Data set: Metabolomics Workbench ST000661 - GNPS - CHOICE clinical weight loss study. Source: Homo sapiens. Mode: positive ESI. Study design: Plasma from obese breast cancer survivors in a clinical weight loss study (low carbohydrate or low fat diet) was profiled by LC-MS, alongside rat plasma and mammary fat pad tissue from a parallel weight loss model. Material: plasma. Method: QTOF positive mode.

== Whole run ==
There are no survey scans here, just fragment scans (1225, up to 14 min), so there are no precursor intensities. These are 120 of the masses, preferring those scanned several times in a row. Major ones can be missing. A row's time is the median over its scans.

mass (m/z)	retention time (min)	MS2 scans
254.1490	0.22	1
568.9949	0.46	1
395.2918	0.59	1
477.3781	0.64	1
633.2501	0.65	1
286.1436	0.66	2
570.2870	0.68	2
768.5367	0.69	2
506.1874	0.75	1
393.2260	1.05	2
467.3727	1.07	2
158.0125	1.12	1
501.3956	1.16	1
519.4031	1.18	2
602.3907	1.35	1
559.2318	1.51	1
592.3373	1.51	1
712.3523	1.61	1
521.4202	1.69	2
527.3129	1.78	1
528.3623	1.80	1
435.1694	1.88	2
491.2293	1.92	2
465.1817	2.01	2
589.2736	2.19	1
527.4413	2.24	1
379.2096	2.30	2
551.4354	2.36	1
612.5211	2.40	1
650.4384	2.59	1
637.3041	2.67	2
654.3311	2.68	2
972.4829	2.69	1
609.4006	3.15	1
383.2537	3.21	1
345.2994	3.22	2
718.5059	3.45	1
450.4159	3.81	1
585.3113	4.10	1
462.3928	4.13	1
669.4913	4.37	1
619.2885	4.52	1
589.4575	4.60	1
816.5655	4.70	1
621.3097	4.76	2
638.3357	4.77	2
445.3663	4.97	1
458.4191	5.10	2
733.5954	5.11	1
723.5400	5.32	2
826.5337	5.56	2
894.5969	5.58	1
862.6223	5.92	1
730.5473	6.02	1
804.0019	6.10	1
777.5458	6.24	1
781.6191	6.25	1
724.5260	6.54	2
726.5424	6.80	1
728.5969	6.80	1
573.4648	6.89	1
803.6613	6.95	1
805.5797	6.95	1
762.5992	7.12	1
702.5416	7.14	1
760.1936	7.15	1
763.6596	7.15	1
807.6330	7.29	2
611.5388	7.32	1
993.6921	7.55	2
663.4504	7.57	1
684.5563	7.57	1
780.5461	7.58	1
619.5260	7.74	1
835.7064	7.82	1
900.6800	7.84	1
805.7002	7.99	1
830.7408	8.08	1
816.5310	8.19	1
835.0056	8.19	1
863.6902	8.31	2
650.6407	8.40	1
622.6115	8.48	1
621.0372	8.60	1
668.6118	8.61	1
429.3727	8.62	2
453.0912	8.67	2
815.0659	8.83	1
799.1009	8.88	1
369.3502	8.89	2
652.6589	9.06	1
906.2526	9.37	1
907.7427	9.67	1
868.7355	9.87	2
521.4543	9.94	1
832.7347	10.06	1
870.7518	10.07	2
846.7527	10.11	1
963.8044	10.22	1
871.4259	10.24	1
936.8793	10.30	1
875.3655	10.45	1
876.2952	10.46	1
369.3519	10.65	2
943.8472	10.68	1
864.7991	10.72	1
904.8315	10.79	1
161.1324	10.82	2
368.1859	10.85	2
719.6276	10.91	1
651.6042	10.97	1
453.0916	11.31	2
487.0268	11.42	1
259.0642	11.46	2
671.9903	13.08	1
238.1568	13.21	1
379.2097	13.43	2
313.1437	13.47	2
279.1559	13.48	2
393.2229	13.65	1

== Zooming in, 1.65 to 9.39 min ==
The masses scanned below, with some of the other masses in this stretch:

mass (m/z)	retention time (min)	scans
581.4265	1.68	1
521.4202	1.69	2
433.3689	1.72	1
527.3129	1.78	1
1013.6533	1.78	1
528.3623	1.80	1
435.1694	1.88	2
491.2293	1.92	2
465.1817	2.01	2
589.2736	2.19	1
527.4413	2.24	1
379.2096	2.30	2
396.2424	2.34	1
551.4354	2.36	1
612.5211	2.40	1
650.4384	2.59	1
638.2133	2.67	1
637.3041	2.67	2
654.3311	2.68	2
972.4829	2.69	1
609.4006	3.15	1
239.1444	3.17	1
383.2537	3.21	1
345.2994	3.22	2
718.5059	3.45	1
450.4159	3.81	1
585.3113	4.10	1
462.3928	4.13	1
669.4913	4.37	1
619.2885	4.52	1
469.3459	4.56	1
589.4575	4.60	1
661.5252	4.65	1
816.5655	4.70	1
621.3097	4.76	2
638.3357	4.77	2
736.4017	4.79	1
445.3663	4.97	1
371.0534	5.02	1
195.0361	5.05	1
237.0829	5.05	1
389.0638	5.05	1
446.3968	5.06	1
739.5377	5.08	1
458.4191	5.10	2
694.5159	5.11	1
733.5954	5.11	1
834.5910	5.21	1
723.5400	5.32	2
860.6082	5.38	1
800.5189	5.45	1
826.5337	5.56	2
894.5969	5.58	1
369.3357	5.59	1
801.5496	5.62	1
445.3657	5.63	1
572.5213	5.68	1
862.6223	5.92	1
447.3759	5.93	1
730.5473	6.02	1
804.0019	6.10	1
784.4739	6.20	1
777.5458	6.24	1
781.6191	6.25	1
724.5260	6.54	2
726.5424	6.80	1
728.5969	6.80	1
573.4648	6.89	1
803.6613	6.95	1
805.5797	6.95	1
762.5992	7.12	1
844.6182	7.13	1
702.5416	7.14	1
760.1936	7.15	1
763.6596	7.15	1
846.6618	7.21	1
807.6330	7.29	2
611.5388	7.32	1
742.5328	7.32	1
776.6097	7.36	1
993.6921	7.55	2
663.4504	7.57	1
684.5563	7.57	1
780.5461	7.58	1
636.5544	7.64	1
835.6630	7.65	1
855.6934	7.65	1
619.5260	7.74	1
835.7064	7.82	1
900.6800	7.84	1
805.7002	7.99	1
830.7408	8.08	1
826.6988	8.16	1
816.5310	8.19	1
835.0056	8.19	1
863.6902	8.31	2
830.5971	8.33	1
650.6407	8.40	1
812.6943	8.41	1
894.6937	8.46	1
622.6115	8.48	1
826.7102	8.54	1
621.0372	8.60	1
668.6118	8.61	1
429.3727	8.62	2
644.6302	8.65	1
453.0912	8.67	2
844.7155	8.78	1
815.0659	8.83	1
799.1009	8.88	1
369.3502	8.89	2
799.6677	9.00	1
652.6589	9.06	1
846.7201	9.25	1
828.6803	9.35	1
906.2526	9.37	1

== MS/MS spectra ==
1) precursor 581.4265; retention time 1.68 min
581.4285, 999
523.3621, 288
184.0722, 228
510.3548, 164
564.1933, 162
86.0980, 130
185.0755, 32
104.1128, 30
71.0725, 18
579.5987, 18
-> Likely the lipid LPC 21:1 (C29H58NO7P, [M+NH4]+). This scan alone may not settle the call. Estimated probability 0.70.
Annotated peaks:
- 510.3548 = C25H53NO7P+ loss of C4H9N
- 581.4285 = precursor

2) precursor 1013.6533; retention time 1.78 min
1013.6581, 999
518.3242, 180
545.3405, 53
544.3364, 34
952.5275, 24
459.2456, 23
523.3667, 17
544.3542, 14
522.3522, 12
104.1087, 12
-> A weak lead: LPC 16:0, C24H50NO7P, [2M+Na]+. Another ion of the same compound would help confirm this. Estimated probability 0.63.

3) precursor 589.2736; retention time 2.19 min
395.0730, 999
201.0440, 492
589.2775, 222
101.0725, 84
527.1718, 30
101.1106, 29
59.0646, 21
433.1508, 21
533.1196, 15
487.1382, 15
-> Ranked ion formulas (unconfirmed): C30H41N2O10+ 0.09. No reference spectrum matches.

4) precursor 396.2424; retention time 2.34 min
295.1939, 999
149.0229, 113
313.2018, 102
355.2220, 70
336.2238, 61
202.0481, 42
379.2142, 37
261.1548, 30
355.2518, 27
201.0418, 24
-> Ranked ion formulas (unconfirmed): C18H38NO6S+ 0.25. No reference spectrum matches.

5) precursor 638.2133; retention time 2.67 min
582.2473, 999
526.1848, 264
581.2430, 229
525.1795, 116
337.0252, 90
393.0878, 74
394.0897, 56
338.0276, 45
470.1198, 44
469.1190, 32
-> Ranked ion formulas (unconfirmed): C35H37KNO8+ 0.17. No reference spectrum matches.

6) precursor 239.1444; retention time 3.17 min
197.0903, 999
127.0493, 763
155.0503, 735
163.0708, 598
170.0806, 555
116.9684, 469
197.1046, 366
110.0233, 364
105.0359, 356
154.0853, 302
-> No formula scored well. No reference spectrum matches.

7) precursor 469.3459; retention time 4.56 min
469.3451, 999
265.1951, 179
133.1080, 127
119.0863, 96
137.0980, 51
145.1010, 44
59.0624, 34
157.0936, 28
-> Small ions: 145.1010 C11H13+, 119.0863 C9H11+. No formula scored well. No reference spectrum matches.

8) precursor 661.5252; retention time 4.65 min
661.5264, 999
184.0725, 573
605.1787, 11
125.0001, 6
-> Ion C36H74N2O6P+, likely [M+H]+ of C36H73N2O6P; structure open. Estimated probability 0.91. Likely class: Sphingolipids.
Annotated peaks:
- 184.0725 = C5H15NO4P+
- 661.5264 = precursor

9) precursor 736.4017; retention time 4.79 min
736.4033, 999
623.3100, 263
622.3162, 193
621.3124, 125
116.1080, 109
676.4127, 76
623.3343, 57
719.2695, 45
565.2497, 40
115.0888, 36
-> Small ions: 116.1080 C6H14NO+. No formula scored well. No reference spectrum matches.

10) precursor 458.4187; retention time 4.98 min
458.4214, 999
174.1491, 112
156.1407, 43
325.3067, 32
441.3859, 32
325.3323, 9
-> Best ion formula, uncertain: C27H56NO4+. Estimated probability 0.89.
Annotated peaks:
- 174.1491 = C9H20NO2+
- 458.4214 = precursor

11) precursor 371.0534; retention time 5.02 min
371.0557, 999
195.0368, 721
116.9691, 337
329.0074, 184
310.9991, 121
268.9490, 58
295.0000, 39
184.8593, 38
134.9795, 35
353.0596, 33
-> Reads as metal adduct ion. Estimated probability 0.78.

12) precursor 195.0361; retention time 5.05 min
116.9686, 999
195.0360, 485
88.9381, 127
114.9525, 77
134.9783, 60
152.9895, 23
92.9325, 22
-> Reads as inorganic or metal-containing ion. Estimated probability 0.80.

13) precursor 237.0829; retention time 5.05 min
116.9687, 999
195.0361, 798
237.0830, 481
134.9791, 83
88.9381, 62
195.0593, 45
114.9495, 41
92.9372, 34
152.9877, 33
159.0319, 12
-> Reads as inorganic or metal-containing ion. Estimated probability 0.93.

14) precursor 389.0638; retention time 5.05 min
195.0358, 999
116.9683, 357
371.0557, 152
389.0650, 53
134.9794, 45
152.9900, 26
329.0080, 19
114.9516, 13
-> The ion at 195.0358 would be the monomer if this is a proton-bound dimer. Mass differences fit H2O to 371.0557. No formula scored well. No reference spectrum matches.

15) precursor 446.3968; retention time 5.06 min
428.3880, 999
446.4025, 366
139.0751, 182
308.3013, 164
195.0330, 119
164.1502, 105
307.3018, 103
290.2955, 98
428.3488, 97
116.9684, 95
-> Best ion formula, uncertain: C29H52NO2+. This scan alone may not settle the call. Estimated probability 0.71.
Annotated peaks:
- 139.0751 = C8H11O2+
- 428.3880 = C29H50NO+ loss of H2O
- 446.4025 = precursor

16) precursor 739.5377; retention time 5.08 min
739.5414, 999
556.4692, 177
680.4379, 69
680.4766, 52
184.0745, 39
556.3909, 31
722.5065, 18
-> A weak lead: SM 34:2;O3, C39H77N2O7P, [M+Na]+. This scan alone may not settle the call. Estimated probability 0.52.
Annotated peaks:
- 556.3909 = C31H57O6P+•
- 556.4692 = C34H63NNaO3+
- 722.5065 = C39H74NNaO7P+ loss of NH3
- 739.5414 = precursor

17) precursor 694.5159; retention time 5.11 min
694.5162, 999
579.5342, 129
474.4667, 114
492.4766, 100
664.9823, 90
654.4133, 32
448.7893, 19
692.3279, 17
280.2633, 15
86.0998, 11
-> Ranked ion formulas (unconfirmed): C40H73NO6P+ 0.40. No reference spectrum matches.

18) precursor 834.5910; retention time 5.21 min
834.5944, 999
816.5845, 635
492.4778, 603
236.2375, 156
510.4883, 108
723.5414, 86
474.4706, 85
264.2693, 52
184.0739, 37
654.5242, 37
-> A weak lead: Hex2Cer 32:1;O2, C44H83NO13, [M+H]+. Estimated probability 0.57.
Annotated peaks:
- 236.2375 = C16H30N+
- 264.2693 = C18H34N+
- 492.4778 = C32H62NO2+
- 510.4883 = C32H64NO3+
- 723.5414 = C42H75O9+
- 816.5845 = C44H82NO12+ loss of H2O
- 834.5944 = precursor

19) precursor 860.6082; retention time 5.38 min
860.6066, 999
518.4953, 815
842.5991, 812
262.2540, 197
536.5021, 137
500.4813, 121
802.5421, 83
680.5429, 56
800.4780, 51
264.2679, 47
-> A weak lead: Hex2Cer 34:2;O2, C46H85NO13, [M+H]+. Estimated probability 0.81.
Annotated peaks:
- 262.2540 = C18H32N+
- 264.2679 = C18H34N+
- 500.4813 = C34H62NO+
- 518.4953 = C34H64NO2+
- 536.5021 = C34H66NO3+
- 802.5421 = C43H78O13+•
- 842.5991 = C46H84NO12+ loss of H2O
- 860.6066 = precursor

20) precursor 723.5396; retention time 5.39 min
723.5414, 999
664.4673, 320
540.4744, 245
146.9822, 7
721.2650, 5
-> A weak lead: SM 34:2;O2, C39H77N2O6P, [M+Na]+. Estimated probability 0.55.
Annotated peaks:
- 540.4744 = C34H63NNaO2+
- 664.4673 = C36H68NNaO6P+ loss of C3H9N
- 723.5414 = precursor

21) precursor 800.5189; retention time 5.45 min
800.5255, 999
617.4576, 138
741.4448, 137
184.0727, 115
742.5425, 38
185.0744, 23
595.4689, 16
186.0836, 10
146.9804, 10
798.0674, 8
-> A weak lead: PC 36:6, C44H76NO8P, [M+Na]+. Estimated probability 0.59.
Annotated peaks:
- 741.4448 = C41H67NaO8P+ loss of C3H9N
- 800.5255 = precursor

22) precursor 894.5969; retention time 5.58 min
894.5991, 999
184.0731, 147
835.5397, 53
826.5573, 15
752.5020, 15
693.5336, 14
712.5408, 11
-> Best ion formula, uncertain: C51H86NNaO8P+. Estimated probability 0.50. Likely class: Glycerophospholipids.

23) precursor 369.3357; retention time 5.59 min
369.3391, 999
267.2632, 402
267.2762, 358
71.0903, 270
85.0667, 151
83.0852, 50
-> Best ion formula, uncertain: C23H45O3+.

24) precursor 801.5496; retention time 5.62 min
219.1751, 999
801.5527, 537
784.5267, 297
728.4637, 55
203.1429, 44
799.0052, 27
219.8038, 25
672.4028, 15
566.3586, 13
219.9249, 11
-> [M+NH4]+ of C48H69N3O6; best candidate, uncertain: Irganox 3114, CC(C)(C)c1cc(Cn2c(=O)n(Cc3cc(C(C)(C)C)c(O)c(C(C)(C)C)c3)c(=O)n(Cc3cc(C(C)(C)C)c(O)c(C(C)(C)C)c3)c2=O)cc(C(C)(C)C)c1O. Estimated probability 0.66. Likely class: Benzene and substituted derivatives.
Annotated peaks:
- 203.1429 = C14H19O+
- 219.1751 = C15H23O+
- 728.4637 = C44H62N3O6+ loss of C4H11N
- 784.5267 = C48H70N3O6+ loss of NH3
- 801.5527 = precursor
Possible structures for C48H69N3O6 [M+NH4]+ (probability):
- Irganox 3114, CC(C)(C)c1cc(Cn2c(=O)n(Cc3cc(C(C)(C)C)c(O)c(C(C)(C)C)c3)c(=O)n(Cc3cc(C(C)(C)C)c(O)c(C(C)(C)C)c3)c2=O)cc(C(C)(C)C)c1O (0.66)
- something else (0.34)

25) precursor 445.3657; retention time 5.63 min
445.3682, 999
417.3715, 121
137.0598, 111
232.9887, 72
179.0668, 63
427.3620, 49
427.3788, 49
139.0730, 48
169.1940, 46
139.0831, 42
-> Best ion formula, uncertain: C29H49O3+.

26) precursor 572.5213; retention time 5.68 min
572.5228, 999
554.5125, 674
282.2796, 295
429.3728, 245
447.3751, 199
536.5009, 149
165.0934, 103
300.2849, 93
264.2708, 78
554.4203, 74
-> Mass differences fit H2O to 554.5125, 2 H2O to 536.5009. Ranked ion formulas (unconfirmed): C34H70NO5+ 0.75. The first would be C34H69NO5 as [M+H]+. If C34H70NO5+: assigned ions: 554.5125 C34H68NO4+, 282.2796 C18H36NO+. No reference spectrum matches.

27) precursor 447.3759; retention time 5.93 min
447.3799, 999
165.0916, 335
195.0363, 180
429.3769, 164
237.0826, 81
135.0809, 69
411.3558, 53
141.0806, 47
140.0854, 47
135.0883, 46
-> Mass differences fit 2 H2O to 411.3558. Small ions: 135.0809 C9H11O+. No formula scored well. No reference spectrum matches.

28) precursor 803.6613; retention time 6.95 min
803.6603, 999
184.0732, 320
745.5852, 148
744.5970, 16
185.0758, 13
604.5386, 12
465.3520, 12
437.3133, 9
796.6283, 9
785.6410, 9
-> Best ion formula, uncertain: C45H92N2O7P+. Another ion of the same compound would help confirm this. Estimated probability 0.51.
Annotated peaks:
- 184.0732 = C5H15NO4P+
- 745.5852 = C41H82N2O7P+ loss of C4H10
- 803.6603 = precursor

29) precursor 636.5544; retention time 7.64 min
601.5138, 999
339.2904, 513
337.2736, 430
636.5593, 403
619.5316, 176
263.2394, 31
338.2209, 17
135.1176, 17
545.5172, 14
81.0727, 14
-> Ion formula C39H74NO5+; adduct and structure open. Estimated probability 1.00. Likely class: Glycerolipids.
Annotated peaks:
- 337.2736 = C21H37O3+
- 339.2904 = C21H39O3+
- 619.5316 = C39H71O5+ loss of NH3
- 636.5593 = precursor

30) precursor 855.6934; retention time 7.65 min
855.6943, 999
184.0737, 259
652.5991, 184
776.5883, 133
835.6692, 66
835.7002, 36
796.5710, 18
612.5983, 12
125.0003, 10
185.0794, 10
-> Best ion formula, uncertain: C49H96N2O7P+.

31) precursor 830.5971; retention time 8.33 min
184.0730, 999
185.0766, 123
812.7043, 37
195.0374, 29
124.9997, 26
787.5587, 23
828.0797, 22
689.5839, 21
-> Best ion formula, uncertain: C47H86NNaO7P+. Another ion of the same compound would help confirm this. Estimated probability 0.53.

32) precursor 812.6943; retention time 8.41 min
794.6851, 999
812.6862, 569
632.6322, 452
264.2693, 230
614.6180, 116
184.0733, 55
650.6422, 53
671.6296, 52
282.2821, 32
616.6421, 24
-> Tentative: HexCer 18:1;O2/24:0 (C48H93NO8, [M+H]+). Compound class: hexosylceramide.
Annotated peaks:
- 264.2693 = C18H34N+
- 616.6421 = C42H82NO+
- 632.6322 = C42H82NO2+
- 794.6851 = C48H92NO7+ loss of H2O

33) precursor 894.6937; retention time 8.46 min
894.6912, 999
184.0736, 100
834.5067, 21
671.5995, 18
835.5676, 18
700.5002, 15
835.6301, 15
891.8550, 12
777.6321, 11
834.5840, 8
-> phosphatidylcholine; PC 44:4; C52H96NO8P; [M+H]+.
Annotated peaks:
- 184.0736 = C5H15NO4P+
- 671.5995 = C44H79O4+
- 777.6321 = C51H86O3P+
- 894.6912 = precursor

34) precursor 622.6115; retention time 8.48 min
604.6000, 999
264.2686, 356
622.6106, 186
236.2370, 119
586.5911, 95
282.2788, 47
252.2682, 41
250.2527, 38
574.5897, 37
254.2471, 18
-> Level 3: Cer 40:1;O2 | C40H79NO3 | [M+H]+. Sum composition; the individual chains are not resolved.
Annotated peaks:
- 236.2370 = C16H30N+
- 252.2682 = C17H34N+
- 264.2686 = C18H34N+
- 282.2788 = C18H36NO+
- 586.5911 = C40H76NO+ loss of 2 H2O
- 604.6000 = C40H78NO2+ loss of H2O
- 622.6106 = precursor

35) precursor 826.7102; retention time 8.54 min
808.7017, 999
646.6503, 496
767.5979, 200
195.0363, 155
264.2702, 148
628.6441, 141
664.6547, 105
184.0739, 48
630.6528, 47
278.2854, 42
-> Ion C49H96NO8+, likely [M+H]+ of C49H95NO8; structure open. Estimated probability 0.93.
Annotated peaks:
- 264.2702 = C18H34N+
- 278.2854 = C19H36N+
- 630.6528 = C43H84NO+
- 646.6503 = C43H84NO2+
- 664.6547 = C47H84O+•
- 808.7017 = C49H94NO7+ loss of H2O

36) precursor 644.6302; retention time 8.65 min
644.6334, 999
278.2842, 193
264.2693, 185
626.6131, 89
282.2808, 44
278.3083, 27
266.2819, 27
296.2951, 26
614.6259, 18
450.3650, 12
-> Cer 43:2;O2, C43H83NO3, [M+H-H2O]+; ceramide by its class-specific fragments.
Annotated peaks:
- 264.2693 = C18H34N+
- 278.2842 = C19H36N+
- 282.2808 = C18H36NO+
- 296.2951 = C19H38NO+
- 614.6259 = C42H80NO+ loss of CH2O
- 644.6334 = precursor

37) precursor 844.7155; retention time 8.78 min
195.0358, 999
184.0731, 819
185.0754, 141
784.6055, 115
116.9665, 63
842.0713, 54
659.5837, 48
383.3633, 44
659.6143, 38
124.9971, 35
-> Lipid: PC O-41:1 (C49H98NO7P, [M+H]+).
Annotated peaks:
- 184.0731 = C5H15NO4P+

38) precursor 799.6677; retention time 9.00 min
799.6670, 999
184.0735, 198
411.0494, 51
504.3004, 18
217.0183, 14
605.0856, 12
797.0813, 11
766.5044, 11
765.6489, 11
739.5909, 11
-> Lipid: SM 41:2;O2 (C46H91N2O6P, [M+H]+).
Annotated peaks:
- 184.0735 = C5H15NO4P+
- 799.6670 = precursor

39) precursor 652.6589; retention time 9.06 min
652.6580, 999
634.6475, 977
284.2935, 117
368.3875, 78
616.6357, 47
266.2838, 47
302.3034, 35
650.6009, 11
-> Lipid Cer 42:0;O2 (C42H85NO3, [M+H]+), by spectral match. Belongs to ceramide.
Annotated peaks:
- 266.2838 = C18H36N+
- 284.2935 = C18H38NO+
- 368.3875 = C24H50NO+
- 634.6475 = C42H84NO2+ loss of H2O
- 652.6580 = precursor

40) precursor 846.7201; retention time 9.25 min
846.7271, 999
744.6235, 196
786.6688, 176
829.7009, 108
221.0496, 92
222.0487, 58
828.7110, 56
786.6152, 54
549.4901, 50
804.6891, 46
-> Mass differences fit H2O to 828.7110. No formula scored well. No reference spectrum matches.

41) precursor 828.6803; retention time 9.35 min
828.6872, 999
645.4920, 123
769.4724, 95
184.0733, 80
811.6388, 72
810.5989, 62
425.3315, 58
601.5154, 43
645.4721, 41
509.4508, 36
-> Level 3: PC O-40:2 | C48H94NO7P | [M+H]+.
Annotated peaks:
- 184.0733 = C5H15NO4P+
- 828.6872 = precursor

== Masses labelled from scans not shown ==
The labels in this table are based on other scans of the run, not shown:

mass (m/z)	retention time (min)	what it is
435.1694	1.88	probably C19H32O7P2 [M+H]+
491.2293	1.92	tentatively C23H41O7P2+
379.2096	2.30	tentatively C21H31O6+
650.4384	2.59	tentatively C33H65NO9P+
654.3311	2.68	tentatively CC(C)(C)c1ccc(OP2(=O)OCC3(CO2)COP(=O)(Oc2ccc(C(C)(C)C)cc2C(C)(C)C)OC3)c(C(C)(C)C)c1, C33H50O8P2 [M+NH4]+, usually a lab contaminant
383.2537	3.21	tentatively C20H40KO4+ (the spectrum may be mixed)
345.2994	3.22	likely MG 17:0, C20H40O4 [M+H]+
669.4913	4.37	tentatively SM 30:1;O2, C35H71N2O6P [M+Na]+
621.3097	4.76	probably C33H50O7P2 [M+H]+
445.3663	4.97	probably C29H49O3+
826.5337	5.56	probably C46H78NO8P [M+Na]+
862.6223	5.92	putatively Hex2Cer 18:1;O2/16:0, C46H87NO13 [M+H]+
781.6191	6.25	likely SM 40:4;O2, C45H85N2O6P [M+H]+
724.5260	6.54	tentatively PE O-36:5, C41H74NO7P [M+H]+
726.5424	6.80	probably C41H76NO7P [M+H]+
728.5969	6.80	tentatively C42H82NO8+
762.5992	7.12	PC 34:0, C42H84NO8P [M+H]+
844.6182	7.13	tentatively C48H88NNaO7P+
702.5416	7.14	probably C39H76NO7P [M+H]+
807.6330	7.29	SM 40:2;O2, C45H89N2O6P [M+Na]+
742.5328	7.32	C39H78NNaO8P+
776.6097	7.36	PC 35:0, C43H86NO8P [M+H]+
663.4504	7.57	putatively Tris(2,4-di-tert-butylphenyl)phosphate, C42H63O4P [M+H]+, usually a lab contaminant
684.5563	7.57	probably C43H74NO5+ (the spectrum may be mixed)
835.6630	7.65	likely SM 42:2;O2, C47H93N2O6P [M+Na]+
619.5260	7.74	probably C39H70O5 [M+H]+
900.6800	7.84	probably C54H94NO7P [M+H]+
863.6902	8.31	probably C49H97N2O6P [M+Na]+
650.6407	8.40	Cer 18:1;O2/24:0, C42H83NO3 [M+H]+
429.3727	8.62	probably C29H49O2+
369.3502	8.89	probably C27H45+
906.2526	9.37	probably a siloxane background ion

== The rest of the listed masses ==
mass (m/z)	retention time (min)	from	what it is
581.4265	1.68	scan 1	likely LPC 21:1, C29H58NO7P [M+NH4]+
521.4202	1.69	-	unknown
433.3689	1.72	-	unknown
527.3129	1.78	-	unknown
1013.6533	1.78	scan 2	tentatively LPC 16:0, C24H50NO7P [2M+Na]+
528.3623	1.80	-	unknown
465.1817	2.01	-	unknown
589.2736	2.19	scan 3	unknown
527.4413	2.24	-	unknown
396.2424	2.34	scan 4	unknown
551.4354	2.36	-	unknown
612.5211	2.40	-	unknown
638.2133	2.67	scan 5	unknown
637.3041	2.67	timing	probably [M+H]+ of the molecule that gives 654.3311 (C33H50O8P2), usually a lab contaminant
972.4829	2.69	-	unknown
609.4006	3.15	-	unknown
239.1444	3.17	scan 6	unknown
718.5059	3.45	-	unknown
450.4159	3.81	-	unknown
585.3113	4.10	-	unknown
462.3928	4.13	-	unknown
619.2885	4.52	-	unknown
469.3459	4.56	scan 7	unknown
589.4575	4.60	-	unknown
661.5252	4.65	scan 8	probably C36H73N2O6P [M+H]+
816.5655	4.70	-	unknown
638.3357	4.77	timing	probably [M+NH4]+ of the molecule that gives 621.3097 (C33H50O7P2)
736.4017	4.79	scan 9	unknown
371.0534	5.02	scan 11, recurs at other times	probably a metal adduct ion (perhaps background, or a peak's tail)
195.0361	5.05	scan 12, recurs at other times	probably an inorganic or metal-containing ion (perhaps background, or a peak's tail)
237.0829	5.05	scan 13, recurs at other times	probably an inorganic or metal-containing ion (perhaps background, or a peak's tail)
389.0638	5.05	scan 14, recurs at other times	unknown (perhaps background, or a peak's tail)
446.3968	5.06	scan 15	tentatively C29H52NO2+
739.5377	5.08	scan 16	tentatively SM 34:2;O3, C39H77N2O7P [M+Na]+
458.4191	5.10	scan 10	tentatively C27H56NO4+
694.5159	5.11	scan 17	unknown
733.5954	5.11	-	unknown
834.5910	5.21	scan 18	tentatively Hex2Cer 32:1;O2, C44H83NO13 [M+H]+
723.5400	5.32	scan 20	tentatively SM 34:2;O2, C39H77N2O6P [M+Na]+
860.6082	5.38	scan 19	tentatively Hex2Cer 34:2;O2, C46H85NO13 [M+H]+
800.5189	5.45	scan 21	tentatively PC 36:6, C44H76NO8P [M+Na]+
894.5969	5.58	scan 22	tentatively C51H86NNaO8P+
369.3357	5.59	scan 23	tentatively C23H45O3+
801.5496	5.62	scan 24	tentatively Irganox 3114, C48H69N3O6 [M+NH4]+, usually a lab contaminant
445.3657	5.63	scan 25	tentatively C29H49O3+
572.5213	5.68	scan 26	unknown
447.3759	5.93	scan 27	unknown
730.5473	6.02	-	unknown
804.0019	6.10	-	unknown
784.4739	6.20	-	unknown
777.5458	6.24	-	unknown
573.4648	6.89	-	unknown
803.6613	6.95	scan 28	tentatively C45H92N2O7P+
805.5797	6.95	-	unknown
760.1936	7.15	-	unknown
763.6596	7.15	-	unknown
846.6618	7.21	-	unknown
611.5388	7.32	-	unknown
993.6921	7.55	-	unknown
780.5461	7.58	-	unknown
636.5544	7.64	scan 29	C39H74NO5+
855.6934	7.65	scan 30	tentatively C49H96N2O7P+
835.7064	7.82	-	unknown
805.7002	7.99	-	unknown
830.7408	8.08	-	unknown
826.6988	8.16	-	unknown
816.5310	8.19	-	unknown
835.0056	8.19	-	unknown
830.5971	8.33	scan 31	tentatively C47H86NNaO7P+
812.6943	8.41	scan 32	tentatively HexCer 18:1;O2/24:0 or an isomer, C48H93NO8 [M+H]+
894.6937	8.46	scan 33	PC 44:4, C52H96NO8P [M+H]+
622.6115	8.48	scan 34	Cer 40:1;O2, C40H79NO3 [M+H]+
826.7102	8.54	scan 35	probably C49H95NO8 [M+H]+
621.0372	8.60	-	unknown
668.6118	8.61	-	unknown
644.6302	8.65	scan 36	Cer 43:2;O2, C43H83NO3 [M+H-H2O]+
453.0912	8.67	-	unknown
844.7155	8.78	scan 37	PC O-41:1, C49H98NO7P [M+H]+
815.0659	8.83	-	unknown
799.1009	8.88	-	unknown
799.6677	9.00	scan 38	SM 41:2;O2, C46H91N2O6P [M+H]+
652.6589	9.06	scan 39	putatively Cer 42:0;O2, C42H85NO3 [M+H]+
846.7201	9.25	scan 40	unknown
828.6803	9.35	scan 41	PC O-40:2, C48H94NO7P [M+H]+

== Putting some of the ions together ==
- At 2.68 min, 2 masses probably come from one molecule, tentatively CC(C)(C)c1ccc(OP2(=O)OCC3(CO2)COP(=O)(Oc2ccc(C(C)(C)C)cc2C(C)(C)C)OC3)c(C(C)(C)C)c1 (C33H50O8P2), usually a lab contaminant: 654.3311 [M+NH4]+ and 637.3041 [M+H]+.
- At 4.76 min, 2 masses probably come from one molecule, C33H50O7P2: 621.3097 [M+H]+ and 638.3357 [M+NH4]+.